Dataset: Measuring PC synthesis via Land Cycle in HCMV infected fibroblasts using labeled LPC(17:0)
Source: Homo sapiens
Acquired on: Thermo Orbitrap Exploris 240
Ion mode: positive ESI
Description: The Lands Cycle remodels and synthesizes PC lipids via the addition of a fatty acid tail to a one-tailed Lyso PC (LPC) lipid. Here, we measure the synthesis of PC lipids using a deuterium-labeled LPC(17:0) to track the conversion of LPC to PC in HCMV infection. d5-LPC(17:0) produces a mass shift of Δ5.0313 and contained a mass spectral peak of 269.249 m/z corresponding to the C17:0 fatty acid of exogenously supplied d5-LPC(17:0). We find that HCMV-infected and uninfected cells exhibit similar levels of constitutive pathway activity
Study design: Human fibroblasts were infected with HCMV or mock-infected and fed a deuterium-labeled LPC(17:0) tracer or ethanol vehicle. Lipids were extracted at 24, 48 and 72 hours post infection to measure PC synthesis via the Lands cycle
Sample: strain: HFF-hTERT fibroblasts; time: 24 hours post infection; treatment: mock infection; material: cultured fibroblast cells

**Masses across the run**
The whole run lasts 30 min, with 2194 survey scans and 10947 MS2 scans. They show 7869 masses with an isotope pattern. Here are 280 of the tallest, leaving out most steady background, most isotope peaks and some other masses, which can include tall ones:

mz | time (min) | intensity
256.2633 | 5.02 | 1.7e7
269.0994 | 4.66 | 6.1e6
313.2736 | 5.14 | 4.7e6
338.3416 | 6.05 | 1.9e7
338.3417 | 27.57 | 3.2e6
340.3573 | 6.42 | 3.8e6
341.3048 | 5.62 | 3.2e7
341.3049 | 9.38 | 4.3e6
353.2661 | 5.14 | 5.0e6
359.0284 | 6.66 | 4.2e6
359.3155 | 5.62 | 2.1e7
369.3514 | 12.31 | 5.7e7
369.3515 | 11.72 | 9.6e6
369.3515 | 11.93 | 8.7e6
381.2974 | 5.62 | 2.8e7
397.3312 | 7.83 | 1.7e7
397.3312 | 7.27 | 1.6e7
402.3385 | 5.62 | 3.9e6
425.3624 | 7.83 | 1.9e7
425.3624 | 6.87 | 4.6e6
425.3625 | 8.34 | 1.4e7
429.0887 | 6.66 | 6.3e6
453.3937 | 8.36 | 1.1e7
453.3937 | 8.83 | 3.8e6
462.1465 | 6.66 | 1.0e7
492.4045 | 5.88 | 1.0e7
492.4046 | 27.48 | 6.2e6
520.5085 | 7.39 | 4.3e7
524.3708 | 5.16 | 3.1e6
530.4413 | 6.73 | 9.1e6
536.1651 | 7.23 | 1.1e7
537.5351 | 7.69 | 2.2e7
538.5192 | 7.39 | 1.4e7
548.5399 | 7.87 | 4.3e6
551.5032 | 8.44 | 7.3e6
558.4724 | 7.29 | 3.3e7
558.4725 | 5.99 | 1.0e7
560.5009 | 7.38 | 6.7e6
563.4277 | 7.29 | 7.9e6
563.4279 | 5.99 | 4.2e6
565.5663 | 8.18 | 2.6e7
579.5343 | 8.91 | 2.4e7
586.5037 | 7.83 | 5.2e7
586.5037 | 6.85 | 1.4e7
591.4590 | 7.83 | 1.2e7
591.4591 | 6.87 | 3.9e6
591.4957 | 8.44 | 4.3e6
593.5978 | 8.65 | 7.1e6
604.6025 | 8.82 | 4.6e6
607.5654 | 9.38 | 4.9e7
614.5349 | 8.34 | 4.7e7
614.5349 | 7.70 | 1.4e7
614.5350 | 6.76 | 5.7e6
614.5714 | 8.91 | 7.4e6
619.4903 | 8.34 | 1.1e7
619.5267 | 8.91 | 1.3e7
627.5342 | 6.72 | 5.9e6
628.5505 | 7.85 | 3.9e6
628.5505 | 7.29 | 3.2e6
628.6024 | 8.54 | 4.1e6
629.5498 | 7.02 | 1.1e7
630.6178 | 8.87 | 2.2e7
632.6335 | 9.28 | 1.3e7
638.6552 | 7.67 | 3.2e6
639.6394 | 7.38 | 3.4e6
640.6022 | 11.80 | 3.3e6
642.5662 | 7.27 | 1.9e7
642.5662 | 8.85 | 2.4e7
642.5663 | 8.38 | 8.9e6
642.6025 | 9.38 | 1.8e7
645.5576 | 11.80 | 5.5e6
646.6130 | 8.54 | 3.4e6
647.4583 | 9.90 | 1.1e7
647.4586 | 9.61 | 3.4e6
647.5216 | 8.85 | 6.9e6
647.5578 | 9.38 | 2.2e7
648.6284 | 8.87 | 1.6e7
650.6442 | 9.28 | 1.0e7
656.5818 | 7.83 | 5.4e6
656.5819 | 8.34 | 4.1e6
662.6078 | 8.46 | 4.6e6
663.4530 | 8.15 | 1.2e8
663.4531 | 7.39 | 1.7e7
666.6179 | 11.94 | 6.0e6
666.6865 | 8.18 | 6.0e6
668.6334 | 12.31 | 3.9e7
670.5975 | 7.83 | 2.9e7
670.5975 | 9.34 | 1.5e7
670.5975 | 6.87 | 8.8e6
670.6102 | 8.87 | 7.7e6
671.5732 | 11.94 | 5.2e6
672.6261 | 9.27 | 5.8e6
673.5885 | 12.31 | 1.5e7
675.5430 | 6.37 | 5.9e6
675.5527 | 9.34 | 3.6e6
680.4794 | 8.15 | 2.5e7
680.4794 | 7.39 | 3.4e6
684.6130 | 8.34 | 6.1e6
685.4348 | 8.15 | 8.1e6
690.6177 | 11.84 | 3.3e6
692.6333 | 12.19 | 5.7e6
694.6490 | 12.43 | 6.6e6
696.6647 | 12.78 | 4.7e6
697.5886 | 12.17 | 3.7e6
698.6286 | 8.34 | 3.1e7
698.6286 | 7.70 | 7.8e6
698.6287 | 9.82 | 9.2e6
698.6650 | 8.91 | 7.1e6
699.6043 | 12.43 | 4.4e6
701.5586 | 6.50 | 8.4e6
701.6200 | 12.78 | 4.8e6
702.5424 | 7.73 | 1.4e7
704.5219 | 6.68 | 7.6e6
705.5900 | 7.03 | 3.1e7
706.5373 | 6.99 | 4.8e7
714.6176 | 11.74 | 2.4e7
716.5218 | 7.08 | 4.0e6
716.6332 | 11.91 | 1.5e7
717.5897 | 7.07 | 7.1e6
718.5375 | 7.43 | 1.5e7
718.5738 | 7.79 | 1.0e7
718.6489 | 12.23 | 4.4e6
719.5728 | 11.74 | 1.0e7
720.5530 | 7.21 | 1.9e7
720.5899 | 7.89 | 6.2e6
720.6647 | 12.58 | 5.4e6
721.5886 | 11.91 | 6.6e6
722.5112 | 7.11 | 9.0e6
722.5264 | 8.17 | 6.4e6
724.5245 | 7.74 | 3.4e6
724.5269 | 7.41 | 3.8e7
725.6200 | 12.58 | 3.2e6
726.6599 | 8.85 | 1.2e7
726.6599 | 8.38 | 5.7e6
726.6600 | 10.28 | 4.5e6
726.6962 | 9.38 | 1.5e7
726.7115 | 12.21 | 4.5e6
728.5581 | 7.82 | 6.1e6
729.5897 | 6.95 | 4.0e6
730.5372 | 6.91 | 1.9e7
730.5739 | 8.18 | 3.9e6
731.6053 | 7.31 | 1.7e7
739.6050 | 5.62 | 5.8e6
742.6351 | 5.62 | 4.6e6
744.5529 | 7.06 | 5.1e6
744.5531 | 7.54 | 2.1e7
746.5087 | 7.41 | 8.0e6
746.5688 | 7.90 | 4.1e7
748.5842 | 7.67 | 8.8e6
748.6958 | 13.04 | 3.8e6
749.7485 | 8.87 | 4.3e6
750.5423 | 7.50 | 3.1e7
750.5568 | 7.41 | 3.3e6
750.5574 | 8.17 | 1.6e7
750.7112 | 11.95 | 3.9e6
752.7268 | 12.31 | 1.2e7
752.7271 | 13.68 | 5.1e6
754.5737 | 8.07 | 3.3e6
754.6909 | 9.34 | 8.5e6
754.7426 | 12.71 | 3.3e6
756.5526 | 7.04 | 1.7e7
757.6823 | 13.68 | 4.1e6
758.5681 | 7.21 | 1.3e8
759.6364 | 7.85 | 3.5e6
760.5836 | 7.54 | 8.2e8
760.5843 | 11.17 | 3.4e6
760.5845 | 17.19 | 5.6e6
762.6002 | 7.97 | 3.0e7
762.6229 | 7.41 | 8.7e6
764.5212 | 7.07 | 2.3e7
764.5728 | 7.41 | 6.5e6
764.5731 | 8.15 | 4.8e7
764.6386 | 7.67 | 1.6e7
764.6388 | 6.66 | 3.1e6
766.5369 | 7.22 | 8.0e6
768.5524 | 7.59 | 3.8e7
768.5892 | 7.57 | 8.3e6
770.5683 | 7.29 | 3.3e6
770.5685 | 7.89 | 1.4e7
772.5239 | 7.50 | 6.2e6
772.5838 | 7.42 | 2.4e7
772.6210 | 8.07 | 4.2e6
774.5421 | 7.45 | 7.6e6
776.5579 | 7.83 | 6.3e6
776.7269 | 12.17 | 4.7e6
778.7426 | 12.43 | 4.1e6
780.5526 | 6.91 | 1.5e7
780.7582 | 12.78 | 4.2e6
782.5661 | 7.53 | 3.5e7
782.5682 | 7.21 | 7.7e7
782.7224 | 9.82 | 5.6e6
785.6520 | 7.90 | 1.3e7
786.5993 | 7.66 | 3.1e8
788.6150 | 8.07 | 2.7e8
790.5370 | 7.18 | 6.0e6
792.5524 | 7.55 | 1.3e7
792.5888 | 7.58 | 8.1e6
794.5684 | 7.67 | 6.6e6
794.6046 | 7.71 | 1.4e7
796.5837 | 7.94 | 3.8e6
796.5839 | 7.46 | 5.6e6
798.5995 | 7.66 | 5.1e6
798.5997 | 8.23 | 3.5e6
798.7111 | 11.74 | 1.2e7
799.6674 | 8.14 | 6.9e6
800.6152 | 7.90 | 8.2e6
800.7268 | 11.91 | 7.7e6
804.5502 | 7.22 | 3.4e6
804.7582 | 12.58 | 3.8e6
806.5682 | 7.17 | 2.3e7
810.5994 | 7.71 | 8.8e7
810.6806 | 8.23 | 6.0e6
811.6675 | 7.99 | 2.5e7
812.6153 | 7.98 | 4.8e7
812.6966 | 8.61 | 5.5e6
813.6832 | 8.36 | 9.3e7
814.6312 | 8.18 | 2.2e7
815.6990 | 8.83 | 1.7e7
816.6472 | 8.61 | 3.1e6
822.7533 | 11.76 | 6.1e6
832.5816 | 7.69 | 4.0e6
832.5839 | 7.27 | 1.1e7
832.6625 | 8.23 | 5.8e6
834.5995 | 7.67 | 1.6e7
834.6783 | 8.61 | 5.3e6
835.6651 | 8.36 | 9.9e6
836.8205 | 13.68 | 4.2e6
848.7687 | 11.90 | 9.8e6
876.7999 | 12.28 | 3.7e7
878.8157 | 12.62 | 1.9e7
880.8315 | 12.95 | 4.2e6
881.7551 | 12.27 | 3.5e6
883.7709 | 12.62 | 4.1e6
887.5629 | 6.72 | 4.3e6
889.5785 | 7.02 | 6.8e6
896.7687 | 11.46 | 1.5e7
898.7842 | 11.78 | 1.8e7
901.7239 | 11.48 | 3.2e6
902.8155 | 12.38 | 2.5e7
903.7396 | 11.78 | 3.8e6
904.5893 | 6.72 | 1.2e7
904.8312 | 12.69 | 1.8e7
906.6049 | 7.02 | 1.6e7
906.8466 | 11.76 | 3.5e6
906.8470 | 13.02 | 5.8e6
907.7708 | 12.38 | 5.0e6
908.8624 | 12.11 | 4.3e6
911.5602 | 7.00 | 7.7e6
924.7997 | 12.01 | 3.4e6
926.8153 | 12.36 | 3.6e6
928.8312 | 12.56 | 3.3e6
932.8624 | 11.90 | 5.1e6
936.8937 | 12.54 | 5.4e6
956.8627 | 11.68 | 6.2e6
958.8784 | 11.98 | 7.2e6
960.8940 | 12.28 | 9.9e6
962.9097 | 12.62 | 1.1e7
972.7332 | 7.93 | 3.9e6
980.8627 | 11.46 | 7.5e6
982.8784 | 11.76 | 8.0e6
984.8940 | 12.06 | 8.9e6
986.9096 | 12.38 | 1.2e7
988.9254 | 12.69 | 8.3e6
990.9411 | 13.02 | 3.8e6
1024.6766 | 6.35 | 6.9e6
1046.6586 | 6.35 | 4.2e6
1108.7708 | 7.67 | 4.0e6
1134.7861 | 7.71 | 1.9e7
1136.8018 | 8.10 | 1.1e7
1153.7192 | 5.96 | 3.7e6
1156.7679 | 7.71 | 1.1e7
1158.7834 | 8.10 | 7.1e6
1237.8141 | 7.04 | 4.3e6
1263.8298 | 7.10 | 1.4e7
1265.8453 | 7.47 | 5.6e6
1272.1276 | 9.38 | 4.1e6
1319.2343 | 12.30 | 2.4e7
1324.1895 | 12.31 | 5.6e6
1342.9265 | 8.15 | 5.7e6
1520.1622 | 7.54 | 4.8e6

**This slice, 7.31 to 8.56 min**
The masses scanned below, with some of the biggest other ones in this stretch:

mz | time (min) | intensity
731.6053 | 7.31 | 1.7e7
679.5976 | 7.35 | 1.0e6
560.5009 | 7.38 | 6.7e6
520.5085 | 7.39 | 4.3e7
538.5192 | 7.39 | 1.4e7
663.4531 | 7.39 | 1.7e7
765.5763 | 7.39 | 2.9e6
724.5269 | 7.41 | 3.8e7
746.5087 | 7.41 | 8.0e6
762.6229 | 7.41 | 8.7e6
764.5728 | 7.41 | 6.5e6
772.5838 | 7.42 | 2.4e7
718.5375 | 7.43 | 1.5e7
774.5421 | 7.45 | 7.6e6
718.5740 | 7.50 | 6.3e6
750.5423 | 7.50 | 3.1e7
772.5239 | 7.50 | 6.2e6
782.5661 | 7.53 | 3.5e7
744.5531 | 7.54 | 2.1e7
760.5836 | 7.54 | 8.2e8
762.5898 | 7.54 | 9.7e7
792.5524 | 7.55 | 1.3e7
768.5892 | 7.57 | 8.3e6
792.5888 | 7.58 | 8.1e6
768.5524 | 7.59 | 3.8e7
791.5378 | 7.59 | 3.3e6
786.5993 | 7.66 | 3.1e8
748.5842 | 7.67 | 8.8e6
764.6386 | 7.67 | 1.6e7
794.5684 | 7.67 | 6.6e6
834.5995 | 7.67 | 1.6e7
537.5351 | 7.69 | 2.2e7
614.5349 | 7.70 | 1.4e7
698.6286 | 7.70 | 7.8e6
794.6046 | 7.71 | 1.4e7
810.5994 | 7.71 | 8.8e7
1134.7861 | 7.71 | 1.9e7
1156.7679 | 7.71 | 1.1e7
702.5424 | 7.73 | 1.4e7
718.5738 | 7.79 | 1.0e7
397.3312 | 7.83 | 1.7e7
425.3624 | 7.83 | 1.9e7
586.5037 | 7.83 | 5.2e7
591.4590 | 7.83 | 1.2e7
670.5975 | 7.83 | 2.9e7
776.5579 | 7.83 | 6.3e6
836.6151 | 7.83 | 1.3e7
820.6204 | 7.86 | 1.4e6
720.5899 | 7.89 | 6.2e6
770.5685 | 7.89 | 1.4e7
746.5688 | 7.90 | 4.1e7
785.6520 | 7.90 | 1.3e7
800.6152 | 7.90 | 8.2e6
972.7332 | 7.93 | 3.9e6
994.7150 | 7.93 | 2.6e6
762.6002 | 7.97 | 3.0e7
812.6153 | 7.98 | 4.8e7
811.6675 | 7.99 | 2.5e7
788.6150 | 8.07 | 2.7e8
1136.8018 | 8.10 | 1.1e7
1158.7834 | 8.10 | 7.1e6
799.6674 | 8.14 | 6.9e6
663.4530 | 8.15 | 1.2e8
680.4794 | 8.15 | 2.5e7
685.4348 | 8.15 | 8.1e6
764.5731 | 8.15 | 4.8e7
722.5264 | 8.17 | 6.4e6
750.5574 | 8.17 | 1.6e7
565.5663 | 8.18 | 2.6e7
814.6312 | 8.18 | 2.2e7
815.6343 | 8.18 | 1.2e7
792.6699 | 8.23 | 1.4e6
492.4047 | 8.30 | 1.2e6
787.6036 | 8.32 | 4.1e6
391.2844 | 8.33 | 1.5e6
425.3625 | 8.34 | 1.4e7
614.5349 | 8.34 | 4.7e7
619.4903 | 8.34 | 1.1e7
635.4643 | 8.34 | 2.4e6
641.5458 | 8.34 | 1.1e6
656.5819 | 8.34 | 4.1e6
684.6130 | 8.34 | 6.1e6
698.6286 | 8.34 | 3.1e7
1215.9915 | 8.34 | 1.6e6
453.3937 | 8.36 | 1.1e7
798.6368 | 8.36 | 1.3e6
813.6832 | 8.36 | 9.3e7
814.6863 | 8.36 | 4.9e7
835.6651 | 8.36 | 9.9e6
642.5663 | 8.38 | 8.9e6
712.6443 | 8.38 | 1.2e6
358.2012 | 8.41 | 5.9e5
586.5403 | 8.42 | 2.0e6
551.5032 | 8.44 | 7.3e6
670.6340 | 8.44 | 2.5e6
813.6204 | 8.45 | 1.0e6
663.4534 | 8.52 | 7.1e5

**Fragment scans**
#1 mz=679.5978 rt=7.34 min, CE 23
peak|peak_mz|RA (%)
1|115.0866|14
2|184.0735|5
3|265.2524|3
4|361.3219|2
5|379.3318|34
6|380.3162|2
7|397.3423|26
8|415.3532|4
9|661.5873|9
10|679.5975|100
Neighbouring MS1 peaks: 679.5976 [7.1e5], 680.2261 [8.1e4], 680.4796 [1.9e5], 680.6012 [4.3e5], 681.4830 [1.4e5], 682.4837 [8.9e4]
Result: Neutral losses: H2O to 661.5873. C41H79N2O5+; most likely C41H78N2O5 as [M+H]+. No structure assigned. Confidence 0.91. Class: Carboxylic acids and derivatives.
Ranked candidates for C41H78N2O5 [M+H]+: CCCCCCCCC=CCCCCCCCC(=O)OC(CCCCCCCCC)CCCCCCCC(=O)NC(CCCN)C(=O)O (0.17); CCCCCCCCC=CCCCCCCCC(=O)OC(CCCCCCCCCCCCCCC)CC(=O)NC(CCCN)C(=O)O (in silico) (0.05); other (0.78)

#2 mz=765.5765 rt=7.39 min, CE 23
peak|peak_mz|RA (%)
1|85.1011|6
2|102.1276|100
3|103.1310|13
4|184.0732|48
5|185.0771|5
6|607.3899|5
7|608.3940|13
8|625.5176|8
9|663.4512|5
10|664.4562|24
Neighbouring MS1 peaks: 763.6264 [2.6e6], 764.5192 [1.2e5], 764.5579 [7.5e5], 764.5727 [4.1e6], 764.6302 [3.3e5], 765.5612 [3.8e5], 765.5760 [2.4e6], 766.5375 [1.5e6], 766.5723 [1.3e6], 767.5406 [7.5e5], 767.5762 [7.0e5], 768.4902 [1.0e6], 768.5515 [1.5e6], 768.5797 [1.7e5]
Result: No formula scored well. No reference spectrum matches.

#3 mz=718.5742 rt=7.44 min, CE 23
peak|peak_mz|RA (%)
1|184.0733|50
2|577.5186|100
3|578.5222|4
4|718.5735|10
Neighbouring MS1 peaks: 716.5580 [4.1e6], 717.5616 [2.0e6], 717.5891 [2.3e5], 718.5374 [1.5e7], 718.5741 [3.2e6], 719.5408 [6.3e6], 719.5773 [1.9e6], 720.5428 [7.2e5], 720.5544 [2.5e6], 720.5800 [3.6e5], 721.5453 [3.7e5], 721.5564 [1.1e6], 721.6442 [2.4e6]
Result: C40H81NO7P+; most likely C40H80NO7P as [M+H]+. No structure assigned. Confidence 0.92. Class: Glycerophospholipids. A better scan would help confirm this. The spectrum may be mixed.

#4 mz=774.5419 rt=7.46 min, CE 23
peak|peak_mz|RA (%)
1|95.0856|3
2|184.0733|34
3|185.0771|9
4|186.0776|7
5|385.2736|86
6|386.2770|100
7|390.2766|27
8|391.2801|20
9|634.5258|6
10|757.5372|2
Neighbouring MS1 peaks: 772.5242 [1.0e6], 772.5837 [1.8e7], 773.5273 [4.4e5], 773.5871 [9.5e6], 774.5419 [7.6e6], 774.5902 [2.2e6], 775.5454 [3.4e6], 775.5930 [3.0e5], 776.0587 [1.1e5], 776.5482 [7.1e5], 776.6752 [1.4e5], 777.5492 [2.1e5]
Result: The ion is C45H77NO7P+. Confidence 1.00. Class: Glycerophospholipids.

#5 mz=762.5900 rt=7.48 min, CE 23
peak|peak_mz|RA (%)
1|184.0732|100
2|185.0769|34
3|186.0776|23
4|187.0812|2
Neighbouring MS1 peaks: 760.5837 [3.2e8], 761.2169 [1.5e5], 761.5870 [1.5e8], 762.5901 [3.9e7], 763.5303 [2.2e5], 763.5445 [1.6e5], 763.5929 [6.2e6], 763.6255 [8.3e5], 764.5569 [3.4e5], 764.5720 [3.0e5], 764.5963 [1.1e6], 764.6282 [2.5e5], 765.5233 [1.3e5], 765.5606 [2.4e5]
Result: Likely the lipid PC 34:1 (C42H82NO8P, [M+H]+). The selected precursor is its M+2 isotope peak. Confidence 0.74.

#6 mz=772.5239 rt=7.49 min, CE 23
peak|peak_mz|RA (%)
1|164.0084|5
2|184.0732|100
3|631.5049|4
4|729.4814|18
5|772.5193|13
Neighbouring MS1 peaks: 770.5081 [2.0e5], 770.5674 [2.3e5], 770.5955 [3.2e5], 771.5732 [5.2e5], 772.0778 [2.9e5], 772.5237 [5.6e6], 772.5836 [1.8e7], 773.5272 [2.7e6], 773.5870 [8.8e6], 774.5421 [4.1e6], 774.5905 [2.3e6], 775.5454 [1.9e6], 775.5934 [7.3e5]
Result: Tentative composition C43H76NNaO7P+. Confidence 0.79. Class: Glycerophospholipids. The spectrum may be mixed.

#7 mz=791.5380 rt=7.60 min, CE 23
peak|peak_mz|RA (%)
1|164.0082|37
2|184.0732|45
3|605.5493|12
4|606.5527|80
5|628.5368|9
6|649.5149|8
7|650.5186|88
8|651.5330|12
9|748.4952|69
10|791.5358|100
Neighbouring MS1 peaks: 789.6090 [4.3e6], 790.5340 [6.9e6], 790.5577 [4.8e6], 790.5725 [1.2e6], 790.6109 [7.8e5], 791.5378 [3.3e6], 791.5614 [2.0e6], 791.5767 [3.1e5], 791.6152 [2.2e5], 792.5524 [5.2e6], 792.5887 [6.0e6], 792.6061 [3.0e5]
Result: Neutral losses: C2H8NO4P to 650.5186. Tentative composition C45H77NO8P+. The selected precursor is its M+1 isotope peak.

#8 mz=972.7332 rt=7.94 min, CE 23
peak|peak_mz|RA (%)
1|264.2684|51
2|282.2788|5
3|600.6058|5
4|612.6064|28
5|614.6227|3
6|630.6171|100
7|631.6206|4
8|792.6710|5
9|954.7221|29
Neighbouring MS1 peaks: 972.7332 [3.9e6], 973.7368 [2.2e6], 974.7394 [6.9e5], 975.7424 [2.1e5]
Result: [M+H]+ of Hex2Cer 18:1;O2/24:1, C54H101NO13; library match, given at the level the spectrum supports. Compound class: dihexosylceramide.

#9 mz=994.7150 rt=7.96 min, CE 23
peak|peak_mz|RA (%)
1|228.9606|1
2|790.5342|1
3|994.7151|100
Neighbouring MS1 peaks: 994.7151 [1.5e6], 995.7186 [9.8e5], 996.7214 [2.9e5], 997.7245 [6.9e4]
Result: Elutes with scan 8, and the two masses fit one molecule, C54H101NO13, as [M+H]+ there and [M+Na]+ here. That would make the ion C54H101NNaO13+.

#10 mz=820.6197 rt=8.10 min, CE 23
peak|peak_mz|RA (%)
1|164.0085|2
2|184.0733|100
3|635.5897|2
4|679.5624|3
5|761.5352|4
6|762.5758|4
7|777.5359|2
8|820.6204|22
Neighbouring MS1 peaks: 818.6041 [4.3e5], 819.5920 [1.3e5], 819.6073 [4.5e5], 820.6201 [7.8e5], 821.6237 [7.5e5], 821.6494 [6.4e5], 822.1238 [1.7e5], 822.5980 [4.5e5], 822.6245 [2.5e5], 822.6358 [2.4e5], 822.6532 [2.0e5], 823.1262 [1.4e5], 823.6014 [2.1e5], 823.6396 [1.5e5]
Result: ether phosphatidylcholine; PC O-40:6; C48H86NO7P; [M+H]+.

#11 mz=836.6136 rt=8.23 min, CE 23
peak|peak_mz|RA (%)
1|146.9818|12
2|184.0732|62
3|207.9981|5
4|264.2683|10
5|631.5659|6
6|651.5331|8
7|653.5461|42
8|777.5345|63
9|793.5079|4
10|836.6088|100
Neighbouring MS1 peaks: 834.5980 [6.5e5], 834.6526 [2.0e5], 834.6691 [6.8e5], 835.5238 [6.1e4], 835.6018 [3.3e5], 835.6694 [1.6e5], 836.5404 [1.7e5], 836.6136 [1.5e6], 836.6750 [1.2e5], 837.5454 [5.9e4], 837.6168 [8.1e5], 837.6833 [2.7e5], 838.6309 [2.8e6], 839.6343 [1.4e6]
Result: The ion is C46H88NNaO8P+. Confidence 0.98. Class: Glycerophospholipids. This ion alone may not settle the call.

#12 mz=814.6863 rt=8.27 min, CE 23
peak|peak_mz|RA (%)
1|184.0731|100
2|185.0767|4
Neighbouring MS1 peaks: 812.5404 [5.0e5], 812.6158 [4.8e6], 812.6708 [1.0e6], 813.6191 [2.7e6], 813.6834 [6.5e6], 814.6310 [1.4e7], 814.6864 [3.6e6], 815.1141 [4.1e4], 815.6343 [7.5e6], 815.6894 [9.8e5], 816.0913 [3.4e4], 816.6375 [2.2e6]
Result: Likely the lipid SM 42:2;O2 (C47H93N2O6P, [M+H]+). The selected precursor is its M+1 isotope peak. Confidence 0.84. The spectrum may be mixed.

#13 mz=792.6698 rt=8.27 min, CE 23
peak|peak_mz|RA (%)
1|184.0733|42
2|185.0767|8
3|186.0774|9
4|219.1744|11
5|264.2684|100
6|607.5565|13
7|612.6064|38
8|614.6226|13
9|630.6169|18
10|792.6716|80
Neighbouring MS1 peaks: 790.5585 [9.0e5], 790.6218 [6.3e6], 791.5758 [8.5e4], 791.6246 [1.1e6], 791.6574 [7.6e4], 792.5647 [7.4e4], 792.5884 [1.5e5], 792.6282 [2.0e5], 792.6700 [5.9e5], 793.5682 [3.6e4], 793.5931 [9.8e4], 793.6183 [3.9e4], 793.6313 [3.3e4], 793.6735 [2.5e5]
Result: Neutral losses: C6H10O5 to 630.6169, C6H12O6 to 612.6064. No formula scored well. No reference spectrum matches.

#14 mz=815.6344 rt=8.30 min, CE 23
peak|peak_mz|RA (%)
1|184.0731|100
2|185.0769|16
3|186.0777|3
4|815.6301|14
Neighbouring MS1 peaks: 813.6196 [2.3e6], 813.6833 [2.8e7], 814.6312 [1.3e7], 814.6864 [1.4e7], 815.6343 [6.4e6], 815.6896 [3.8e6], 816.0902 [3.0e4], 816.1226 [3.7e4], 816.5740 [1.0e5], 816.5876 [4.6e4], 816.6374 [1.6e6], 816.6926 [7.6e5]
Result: Lipid PC 38:2 (C46H88NO8P, [M+H]+); chains and positions are not fixed. The selected precursor is its M+1 isotope peak. Confidence 0.93.

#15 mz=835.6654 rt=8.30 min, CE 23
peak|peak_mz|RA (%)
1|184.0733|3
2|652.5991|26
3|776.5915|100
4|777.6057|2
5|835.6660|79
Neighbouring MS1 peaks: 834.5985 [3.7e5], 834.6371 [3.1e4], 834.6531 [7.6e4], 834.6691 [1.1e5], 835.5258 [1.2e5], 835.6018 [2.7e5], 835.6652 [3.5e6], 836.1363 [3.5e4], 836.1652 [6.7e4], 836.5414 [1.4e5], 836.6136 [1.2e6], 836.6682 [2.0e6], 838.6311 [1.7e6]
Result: Lipid SM 42:2;O2 (C47H93N2O6P, [M+Na]+); chains and positions are not fixed. Confidence 0.96.

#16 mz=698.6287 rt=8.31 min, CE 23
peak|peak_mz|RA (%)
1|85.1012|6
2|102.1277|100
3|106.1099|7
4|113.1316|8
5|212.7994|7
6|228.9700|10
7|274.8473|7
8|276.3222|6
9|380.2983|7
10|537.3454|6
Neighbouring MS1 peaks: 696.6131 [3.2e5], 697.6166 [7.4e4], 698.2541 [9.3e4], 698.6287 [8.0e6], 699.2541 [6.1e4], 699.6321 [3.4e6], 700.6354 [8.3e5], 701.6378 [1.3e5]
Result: Tentative composition C42H84NO6+. A better scan would help confirm this. Confidence 0.81.

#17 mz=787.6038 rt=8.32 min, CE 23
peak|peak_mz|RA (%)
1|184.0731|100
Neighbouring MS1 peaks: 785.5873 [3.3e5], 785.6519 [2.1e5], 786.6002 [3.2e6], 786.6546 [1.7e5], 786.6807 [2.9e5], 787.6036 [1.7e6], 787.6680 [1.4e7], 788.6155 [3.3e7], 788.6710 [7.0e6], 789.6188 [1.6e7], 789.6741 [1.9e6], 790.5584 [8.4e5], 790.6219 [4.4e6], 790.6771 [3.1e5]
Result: The ion is C44H85NO8P+. Confidence 0.98. Class: Glycerophospholipids. The selected precursor is its M+1 isotope peak. The spectrum may be mixed.

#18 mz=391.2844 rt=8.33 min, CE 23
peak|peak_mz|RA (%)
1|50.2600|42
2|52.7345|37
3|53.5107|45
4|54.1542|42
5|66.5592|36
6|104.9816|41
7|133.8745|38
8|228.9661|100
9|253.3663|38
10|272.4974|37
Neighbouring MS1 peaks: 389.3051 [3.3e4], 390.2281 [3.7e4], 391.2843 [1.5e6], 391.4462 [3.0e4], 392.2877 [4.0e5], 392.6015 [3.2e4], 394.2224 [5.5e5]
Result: Tentative composition C24H39O4+. This ion alone may not settle the call. Much of the strong signal is not assigned to this ion.

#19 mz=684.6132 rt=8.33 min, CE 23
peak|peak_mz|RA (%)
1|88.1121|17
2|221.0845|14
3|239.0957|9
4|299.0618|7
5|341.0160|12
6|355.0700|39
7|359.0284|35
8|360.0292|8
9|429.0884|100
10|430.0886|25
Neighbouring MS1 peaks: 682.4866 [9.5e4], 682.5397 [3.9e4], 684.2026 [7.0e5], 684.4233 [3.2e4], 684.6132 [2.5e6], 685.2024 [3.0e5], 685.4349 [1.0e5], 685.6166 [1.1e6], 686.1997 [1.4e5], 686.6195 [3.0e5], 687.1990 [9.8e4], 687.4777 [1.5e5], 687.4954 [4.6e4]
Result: Reads as siloxane background ion. Confidence 0.95.

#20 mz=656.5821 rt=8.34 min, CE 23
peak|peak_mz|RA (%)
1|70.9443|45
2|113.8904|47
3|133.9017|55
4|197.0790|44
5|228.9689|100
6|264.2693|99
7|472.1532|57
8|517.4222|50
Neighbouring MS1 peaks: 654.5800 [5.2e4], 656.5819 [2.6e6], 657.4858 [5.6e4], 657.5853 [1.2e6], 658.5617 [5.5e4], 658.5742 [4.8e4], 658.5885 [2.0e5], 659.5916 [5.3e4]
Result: Tentative composition C39H78NO6+.

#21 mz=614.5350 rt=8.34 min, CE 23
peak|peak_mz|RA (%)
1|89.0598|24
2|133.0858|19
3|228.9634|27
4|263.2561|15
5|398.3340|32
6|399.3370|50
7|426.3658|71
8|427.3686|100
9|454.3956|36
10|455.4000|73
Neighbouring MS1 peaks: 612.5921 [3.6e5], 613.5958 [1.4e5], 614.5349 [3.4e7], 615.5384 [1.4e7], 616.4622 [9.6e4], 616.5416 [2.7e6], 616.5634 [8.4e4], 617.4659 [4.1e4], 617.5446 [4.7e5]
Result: The ion is C36H72NO6+. A better scan would help confirm this.

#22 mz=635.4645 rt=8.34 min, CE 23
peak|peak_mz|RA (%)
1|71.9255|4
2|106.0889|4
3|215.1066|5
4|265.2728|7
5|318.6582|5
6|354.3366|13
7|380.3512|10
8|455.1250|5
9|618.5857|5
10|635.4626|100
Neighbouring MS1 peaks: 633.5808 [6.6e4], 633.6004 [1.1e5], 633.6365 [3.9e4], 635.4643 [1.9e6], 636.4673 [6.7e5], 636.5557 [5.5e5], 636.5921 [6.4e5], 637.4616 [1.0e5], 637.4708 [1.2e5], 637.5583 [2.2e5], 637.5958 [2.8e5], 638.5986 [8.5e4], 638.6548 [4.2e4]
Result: Appears at about the same time as scan 21, and the two masses fit one molecule, C36H68O6, as [M+NH4]+ there and [M+K]+ here. That would make the ion C36H68KO6+.

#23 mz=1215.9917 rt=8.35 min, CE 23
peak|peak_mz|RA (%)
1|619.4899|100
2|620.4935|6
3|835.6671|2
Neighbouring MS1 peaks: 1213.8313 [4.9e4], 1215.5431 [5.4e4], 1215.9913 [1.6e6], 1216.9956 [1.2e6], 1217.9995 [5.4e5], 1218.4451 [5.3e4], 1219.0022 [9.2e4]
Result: Elutes with scan 21, and the two masses fit one molecule, C36H68O6, as [M+NH4]+ there and [2M+Na]+ here. That would make the ion C72H136NaO12+.

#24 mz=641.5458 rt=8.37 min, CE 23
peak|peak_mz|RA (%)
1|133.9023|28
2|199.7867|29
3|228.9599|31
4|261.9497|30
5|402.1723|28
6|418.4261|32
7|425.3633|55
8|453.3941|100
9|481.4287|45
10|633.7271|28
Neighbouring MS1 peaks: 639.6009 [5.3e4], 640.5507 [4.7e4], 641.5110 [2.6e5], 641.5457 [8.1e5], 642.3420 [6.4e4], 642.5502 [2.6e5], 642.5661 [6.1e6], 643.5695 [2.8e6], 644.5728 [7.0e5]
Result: The ion is C40H74NaO4+. This ion alone may not settle the call.

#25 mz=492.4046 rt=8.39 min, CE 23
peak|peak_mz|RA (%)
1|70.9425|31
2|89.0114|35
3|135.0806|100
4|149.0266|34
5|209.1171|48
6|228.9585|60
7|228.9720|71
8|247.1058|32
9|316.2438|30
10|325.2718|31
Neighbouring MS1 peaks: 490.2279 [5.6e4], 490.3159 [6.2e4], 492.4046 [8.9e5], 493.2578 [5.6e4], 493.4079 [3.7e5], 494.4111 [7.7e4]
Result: Tentative composition C30H54NO4+.

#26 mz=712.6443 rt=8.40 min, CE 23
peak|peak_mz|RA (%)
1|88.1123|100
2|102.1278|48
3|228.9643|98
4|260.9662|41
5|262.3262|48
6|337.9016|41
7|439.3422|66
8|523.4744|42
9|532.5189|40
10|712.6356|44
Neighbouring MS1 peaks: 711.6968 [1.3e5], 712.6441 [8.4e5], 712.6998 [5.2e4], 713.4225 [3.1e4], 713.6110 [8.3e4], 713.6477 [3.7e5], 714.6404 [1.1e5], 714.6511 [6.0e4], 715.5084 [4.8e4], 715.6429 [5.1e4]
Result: Tentative composition C43H86NO6+. Much of the strong signal is not assigned to this ion.

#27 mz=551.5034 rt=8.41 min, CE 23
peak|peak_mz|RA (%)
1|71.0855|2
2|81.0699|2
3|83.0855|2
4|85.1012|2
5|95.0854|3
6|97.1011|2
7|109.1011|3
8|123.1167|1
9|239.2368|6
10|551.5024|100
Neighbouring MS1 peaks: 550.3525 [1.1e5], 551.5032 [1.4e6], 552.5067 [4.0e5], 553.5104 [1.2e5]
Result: The ion is C35H67O4+. Confidence 1.00. Class: Glycerolipids.

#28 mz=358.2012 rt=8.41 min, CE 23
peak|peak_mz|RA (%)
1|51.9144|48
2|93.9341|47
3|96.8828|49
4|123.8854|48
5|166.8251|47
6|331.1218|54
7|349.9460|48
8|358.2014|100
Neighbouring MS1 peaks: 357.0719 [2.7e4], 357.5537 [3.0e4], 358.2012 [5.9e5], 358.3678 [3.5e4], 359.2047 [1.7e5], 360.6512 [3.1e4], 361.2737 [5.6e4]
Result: Tentative composition C21H28NO4+. A better scan would help confirm this.

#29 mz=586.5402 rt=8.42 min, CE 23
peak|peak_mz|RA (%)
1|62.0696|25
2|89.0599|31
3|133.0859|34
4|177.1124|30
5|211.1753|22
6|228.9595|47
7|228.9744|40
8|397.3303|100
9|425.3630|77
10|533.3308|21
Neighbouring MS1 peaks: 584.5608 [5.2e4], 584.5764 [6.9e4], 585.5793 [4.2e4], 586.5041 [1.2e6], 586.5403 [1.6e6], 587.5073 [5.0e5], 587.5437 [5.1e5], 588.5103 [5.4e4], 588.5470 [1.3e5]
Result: The ion is C35H72NO5+. A better scan would help confirm this. Much of the strong signal is not assigned to this ion.

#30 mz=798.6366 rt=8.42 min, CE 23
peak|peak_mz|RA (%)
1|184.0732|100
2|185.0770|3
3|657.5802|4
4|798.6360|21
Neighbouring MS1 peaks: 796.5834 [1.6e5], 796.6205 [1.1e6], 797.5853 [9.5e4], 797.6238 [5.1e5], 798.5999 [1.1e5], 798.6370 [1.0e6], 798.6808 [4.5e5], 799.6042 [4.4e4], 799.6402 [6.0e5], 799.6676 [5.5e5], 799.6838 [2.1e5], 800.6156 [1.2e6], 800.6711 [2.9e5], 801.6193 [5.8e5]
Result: Level 3: PC O-38:3 | C46H88NO7P | [M+H]+.

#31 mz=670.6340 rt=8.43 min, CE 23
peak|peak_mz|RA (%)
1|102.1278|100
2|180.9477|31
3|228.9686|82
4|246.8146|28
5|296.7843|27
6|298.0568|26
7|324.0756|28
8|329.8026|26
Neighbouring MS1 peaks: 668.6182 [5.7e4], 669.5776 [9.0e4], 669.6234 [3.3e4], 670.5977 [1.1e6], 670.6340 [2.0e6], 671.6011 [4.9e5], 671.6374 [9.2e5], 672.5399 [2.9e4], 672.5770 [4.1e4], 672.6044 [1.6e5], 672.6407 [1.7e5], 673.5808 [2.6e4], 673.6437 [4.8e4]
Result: Tentative composition C41H84NO5+.

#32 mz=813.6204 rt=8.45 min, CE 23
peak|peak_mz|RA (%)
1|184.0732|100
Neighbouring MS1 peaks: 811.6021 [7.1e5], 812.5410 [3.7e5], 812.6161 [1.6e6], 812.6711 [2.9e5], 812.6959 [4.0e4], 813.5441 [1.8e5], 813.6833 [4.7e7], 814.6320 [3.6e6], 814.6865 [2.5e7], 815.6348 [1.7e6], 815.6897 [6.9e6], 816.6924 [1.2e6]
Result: Likely the lipid PC 38:3 (C46H86NO8P, [M+H]+). The selected precursor is its M+1 isotope peak. Confidence 0.87. The spectrum may be mixed.

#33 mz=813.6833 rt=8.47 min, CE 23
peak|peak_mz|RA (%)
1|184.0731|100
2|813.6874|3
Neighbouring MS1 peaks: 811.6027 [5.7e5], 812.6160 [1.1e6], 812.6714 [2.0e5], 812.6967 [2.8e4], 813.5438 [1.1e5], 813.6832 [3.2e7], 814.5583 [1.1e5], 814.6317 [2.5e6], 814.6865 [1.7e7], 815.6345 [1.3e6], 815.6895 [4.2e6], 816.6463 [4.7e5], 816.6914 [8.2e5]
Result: Elutes with scan 15, and the two masses fit one molecule, C47H93N2O6P, as [M+Na]+ there and [M+H]+ here. Likely the lipid SM 42:2;O2 (C47H93N2O6P, [M+H]+). This ion alone may not settle the call. Confidence 0.77.

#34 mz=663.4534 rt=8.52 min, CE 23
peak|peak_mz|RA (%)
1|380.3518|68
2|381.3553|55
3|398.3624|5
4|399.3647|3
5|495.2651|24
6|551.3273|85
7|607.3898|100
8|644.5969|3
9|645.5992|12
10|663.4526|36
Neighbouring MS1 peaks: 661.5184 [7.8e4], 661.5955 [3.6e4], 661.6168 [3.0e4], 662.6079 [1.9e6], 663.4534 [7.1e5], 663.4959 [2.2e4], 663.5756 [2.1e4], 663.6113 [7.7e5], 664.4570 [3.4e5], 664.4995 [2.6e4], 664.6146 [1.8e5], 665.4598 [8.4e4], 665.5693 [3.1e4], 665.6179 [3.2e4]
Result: Neutral losses: C4H8 to 607.3898. [M+H]+ of C42H63O4P; a weak lead is Tris(2,4-di-tert-butylphenyl)phosphate, CC(C)(C)c1ccc(OP(=O)(Oc2ccc(C(C)(C)C)cc2C(C)(C)C)Oc2ccc(C(C)(C)C)cc2C(C)(C)C)c(C(C)(C)C)c1 or something close to it. This spectrum alone may not be enough to confirm it. Confidence 0.52. The spectrum may be mixed.
Ranked candidates for C42H63O4P [M+H]+: Tris(2,4-di-tert-butylphenyl)phosphate, CC(C)(C)c1ccc(OP(=O)(Oc2ccc(C(C)(C)C)cc2C(C)(C)C)Oc2ccc(C(C)(C)C)cc2C(C)(C)C)c(C(C)(C)C)c1 (0.32); tris(3,5-ditert-butylphenyl) phosphate, CC(C)(C)c1cc(OP(=O)(Oc2cc(C(C)(C)C)cc(C(C)(C)C)c2)Oc2cc(C(C)(C)C)cc(C(C)(C)C)c2)cc(C(C)(C)C)c1 (0.05); tris(2,4-dibutylphenyl) phosphate, CCCCc1ccc(OP(=O)(Oc2ccc(CCCC)cc2CCCC)Oc2ccc(CCCC)cc2CCCC)c(CCCC)c1 (0.04); tris(2,6-ditert-butylphenyl) phosphate, CC(C)(C)c1cccc(C(C)(C)C)c1OP(=O)(Oc1c(C(C)(C)C)cccc1C(C)(C)C)Oc1c(C(C)(C)C)cccc1C(C)(C)C (0.03); tris[3,5-di(butan-2-yl)phenyl] phosphate, CCC(C)c1cc(OP(=O)(Oc2cc(C(C)CC)cc(C(C)CC)c2)Oc2cc(C(C)CC)cc(C(C)CC)c2)cc(C(C)CC)c1 (0.03); other (0.53)

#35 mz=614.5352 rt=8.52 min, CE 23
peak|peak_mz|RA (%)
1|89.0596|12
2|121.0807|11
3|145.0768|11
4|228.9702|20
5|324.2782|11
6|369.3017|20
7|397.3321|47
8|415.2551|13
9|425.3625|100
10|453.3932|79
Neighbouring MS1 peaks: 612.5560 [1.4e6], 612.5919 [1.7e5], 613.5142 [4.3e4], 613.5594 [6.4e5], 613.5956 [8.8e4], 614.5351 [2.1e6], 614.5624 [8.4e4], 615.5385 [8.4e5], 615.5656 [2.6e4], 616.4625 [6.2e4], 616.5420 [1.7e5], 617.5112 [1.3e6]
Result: Tentative composition C36H72NO6+.

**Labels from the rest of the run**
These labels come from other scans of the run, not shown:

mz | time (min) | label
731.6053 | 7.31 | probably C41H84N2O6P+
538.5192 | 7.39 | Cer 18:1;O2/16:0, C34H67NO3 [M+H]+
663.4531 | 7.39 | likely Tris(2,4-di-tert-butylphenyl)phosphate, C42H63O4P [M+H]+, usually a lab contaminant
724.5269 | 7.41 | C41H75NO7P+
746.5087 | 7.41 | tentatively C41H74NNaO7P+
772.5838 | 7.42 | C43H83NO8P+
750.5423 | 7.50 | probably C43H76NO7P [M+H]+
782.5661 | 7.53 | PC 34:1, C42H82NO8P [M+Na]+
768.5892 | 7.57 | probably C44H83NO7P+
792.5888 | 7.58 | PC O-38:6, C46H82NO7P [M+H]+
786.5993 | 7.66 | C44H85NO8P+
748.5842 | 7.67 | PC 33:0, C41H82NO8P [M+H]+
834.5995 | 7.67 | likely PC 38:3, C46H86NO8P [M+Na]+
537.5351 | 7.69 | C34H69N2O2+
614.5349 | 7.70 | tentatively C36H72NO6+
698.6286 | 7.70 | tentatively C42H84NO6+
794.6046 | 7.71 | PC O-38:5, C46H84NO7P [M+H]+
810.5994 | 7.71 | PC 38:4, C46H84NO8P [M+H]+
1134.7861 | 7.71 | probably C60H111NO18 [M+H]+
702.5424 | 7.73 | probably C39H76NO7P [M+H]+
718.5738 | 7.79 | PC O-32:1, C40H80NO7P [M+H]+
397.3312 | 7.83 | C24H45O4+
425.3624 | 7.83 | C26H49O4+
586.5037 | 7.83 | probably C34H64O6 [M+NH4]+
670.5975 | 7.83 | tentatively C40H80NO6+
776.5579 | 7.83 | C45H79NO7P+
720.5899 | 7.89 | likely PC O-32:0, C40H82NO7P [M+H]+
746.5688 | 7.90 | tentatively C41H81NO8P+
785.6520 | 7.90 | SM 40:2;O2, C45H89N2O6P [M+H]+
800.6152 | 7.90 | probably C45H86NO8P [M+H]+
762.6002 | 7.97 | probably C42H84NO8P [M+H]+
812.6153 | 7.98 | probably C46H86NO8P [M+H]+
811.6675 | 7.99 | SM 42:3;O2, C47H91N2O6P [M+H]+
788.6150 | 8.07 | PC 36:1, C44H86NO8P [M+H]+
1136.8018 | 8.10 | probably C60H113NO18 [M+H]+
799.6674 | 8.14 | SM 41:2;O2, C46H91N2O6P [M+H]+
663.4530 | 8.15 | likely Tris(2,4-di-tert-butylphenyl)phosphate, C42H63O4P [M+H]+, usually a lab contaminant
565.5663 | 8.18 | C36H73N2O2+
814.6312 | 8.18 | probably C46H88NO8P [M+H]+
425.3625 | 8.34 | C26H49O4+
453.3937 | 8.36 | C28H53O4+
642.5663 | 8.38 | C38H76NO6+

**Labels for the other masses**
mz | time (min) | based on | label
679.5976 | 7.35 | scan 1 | probably C41H78N2O5 [M+H]+
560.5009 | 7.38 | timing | probably [M+Na]+ of the molecule that gives 538.5192 (Cer 18:1;O2/16:0)
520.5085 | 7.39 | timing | probably [M+H-H2O]+ of the molecule that gives 538.5192 (Cer 18:1;O2/16:0)
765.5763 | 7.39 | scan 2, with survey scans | probably an isotope peak of 764.5728
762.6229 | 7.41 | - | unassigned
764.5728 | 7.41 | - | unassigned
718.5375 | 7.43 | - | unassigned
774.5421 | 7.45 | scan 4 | C45H77NO7P+
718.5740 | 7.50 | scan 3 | probably C40H80NO7P [M+H]+ (the spectrum may be mixed)
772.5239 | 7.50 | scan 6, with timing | probably [M+Na]+ of the molecule that gives 750.5423 (C43H76NO7P)
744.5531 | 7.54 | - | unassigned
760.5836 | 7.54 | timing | probably [M+H]+ of the molecule that gives 782.5661 (PC 34:1)
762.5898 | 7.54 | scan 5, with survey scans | probably an isotope peak of 760.5836
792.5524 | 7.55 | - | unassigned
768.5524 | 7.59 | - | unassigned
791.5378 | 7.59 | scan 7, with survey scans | probably an isotope peak of 790.5343
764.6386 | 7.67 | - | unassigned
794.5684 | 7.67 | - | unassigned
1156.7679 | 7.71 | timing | probably [M+Na]+ of the molecule that gives 1134.7861 (C60H111NO18)
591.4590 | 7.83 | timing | probably [M+Na]+ of the molecule that gives 586.5037 (C34H64O6)
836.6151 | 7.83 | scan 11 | probably C46H88NNaO8P+
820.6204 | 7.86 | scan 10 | PC O-40:6, C48H86NO7P [M+H]+
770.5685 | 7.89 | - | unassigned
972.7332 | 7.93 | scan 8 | putatively Hex2Cer 18:1;O2/24:1, C54H101NO13 [M+H]+
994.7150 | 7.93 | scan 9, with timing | probably [M+Na]+ of the molecule that gives 972.7332 (putatively Hex2Cer 18:1;O2/24:1)
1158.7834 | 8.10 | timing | probably [M+Na]+ of the molecule that gives 1136.8018 (C60H113NO18)
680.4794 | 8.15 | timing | probably [M+NH4]+ of the molecule that gives 663.4530 (likely Tris(2,4-di-tert-butylphenyl)phosphate), usually a lab contaminant
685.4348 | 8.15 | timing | probably [M+Na]+ of the molecule that gives 663.4530 (likely Tris(2,4-di-tert-butylphenyl)phosphate), usually a lab contaminant
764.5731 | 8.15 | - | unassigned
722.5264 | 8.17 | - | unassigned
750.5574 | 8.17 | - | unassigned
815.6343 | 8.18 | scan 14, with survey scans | probably an isotope peak of 814.6312
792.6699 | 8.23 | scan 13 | unassigned
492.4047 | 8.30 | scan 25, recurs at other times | tentatively C30H54NO4+ (perhaps background, or a peak's tail)
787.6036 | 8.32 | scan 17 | perhaps an isotope peak of C44H85NO8P+
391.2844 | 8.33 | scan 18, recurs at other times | tentatively C24H39O4+ (the spectrum may be mixed) (perhaps background, or a peak's tail)
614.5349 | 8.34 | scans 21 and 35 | probably C36H72NO6+, which with 619.4903, 635.4643 and 1215.9915 fits [M+NH4]+ of C36H68O6
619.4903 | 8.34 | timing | probably [M+Na]+ of the molecule that gives 614.5349 (C36H68O6)
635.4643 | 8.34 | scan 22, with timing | probably [M+K]+ of the molecule that gives 614.5349 (C36H68O6)
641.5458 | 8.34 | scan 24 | probably C40H74NaO4+
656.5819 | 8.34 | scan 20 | tentatively C39H78NO6+
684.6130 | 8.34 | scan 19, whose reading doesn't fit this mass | unassigned
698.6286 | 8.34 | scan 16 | tentatively C42H84NO6+
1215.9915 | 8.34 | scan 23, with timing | probably [2M+Na]+ of the molecule that gives 614.5349 (C36H68O6)
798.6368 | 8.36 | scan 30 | PC O-38:3, C46H88NO7P [M+H]+
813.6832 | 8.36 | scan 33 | likely SM 42:2;O2, C47H93N2O6P [M+H]+
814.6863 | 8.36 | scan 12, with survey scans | probably an isotope peak of 813.6832
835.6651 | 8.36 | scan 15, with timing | probably [M+Na]+ of the molecule that gives 813.6832 (likely SM 42:2;O2)
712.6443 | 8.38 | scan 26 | tentatively C43H86NO6+ (the spectrum may be mixed)
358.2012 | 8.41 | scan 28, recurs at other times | tentatively C21H28NO4+ (perhaps background, or a peak's tail)
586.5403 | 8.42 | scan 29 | probably C35H72NO5+ (the spectrum may be mixed)
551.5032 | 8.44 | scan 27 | C35H67O4+
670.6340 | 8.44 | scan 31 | tentatively C41H84NO5+
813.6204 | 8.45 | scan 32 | perhaps an isotope peak of C46H87NO8P+
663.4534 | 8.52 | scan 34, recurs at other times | tentatively Tris(2,4-di-tert-butylphenyl)phosphate or an isomer, C42H63O4P [M+H]+ (the spectrum may be mixed), usually a lab contaminant (perhaps background, or a peak's tail)

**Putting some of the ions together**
- At 7.39 min, 3 masses probably come from one molecule, Cer 18:1;O2/16:0 (C34H67NO3): 538.5192 [M+H]+, 560.5009 [M+Na]+ and 520.5085 [M+H-H2O]+.
- At 7.50 min, 2 masses probably come from one molecule, C43H76NO7P: 750.5423 [M+H]+ and 772.5239 [M+Na]+.
- At 7.53 min, 2 masses probably come from one molecule, PC 34:1 (C42H82NO8P): 782.5661 [M+Na]+ and 760.5836 [M+H]+.
- At 7.71 min, 2 masses probably come from one molecule, C60H111NO18: 1134.7861 [M+H]+ and 1156.7679 [M+Na]+.
- At 7.83 min, 2 masses probably come from one molecule, C34H64O6: 586.5037 [M+NH4]+ and 591.4590 [M+Na]+.
- At 7.93 min, 2 masses probably come from one molecule, putatively Hex2Cer 18:1;O2/24:1 (C54H101NO13): 972.7332 [M+H]+ and 994.7150 [M+Na]+.
- At 8.10 min, 2 masses probably come from one molecule, C60H113NO18: 1136.8018 [M+H]+ and 1158.7834 [M+Na]+.
- At 8.15 min, 3 masses probably come from one molecule, likely Tris(2,4-di-tert-butylphenyl)phosphate (C42H63O4P), usually a lab contaminant: 663.4530 [M+H]+, 685.4348 [M+Na]+ and 680.4794 [M+NH4]+.
- At 8.34 min, 4 masses probably come from one molecule, C36H68O6: 614.5349 [M+NH4]+, 619.4903 [M+Na]+, 635.4643 [M+K]+ and 1215.9915 [2M+Na]+.
- At 8.36 min, 2 masses probably come from one molecule, likely SM 42:2;O2 (C47H93N2O6P): 813.6832 [M+H]+ and 835.6651 [M+Na]+.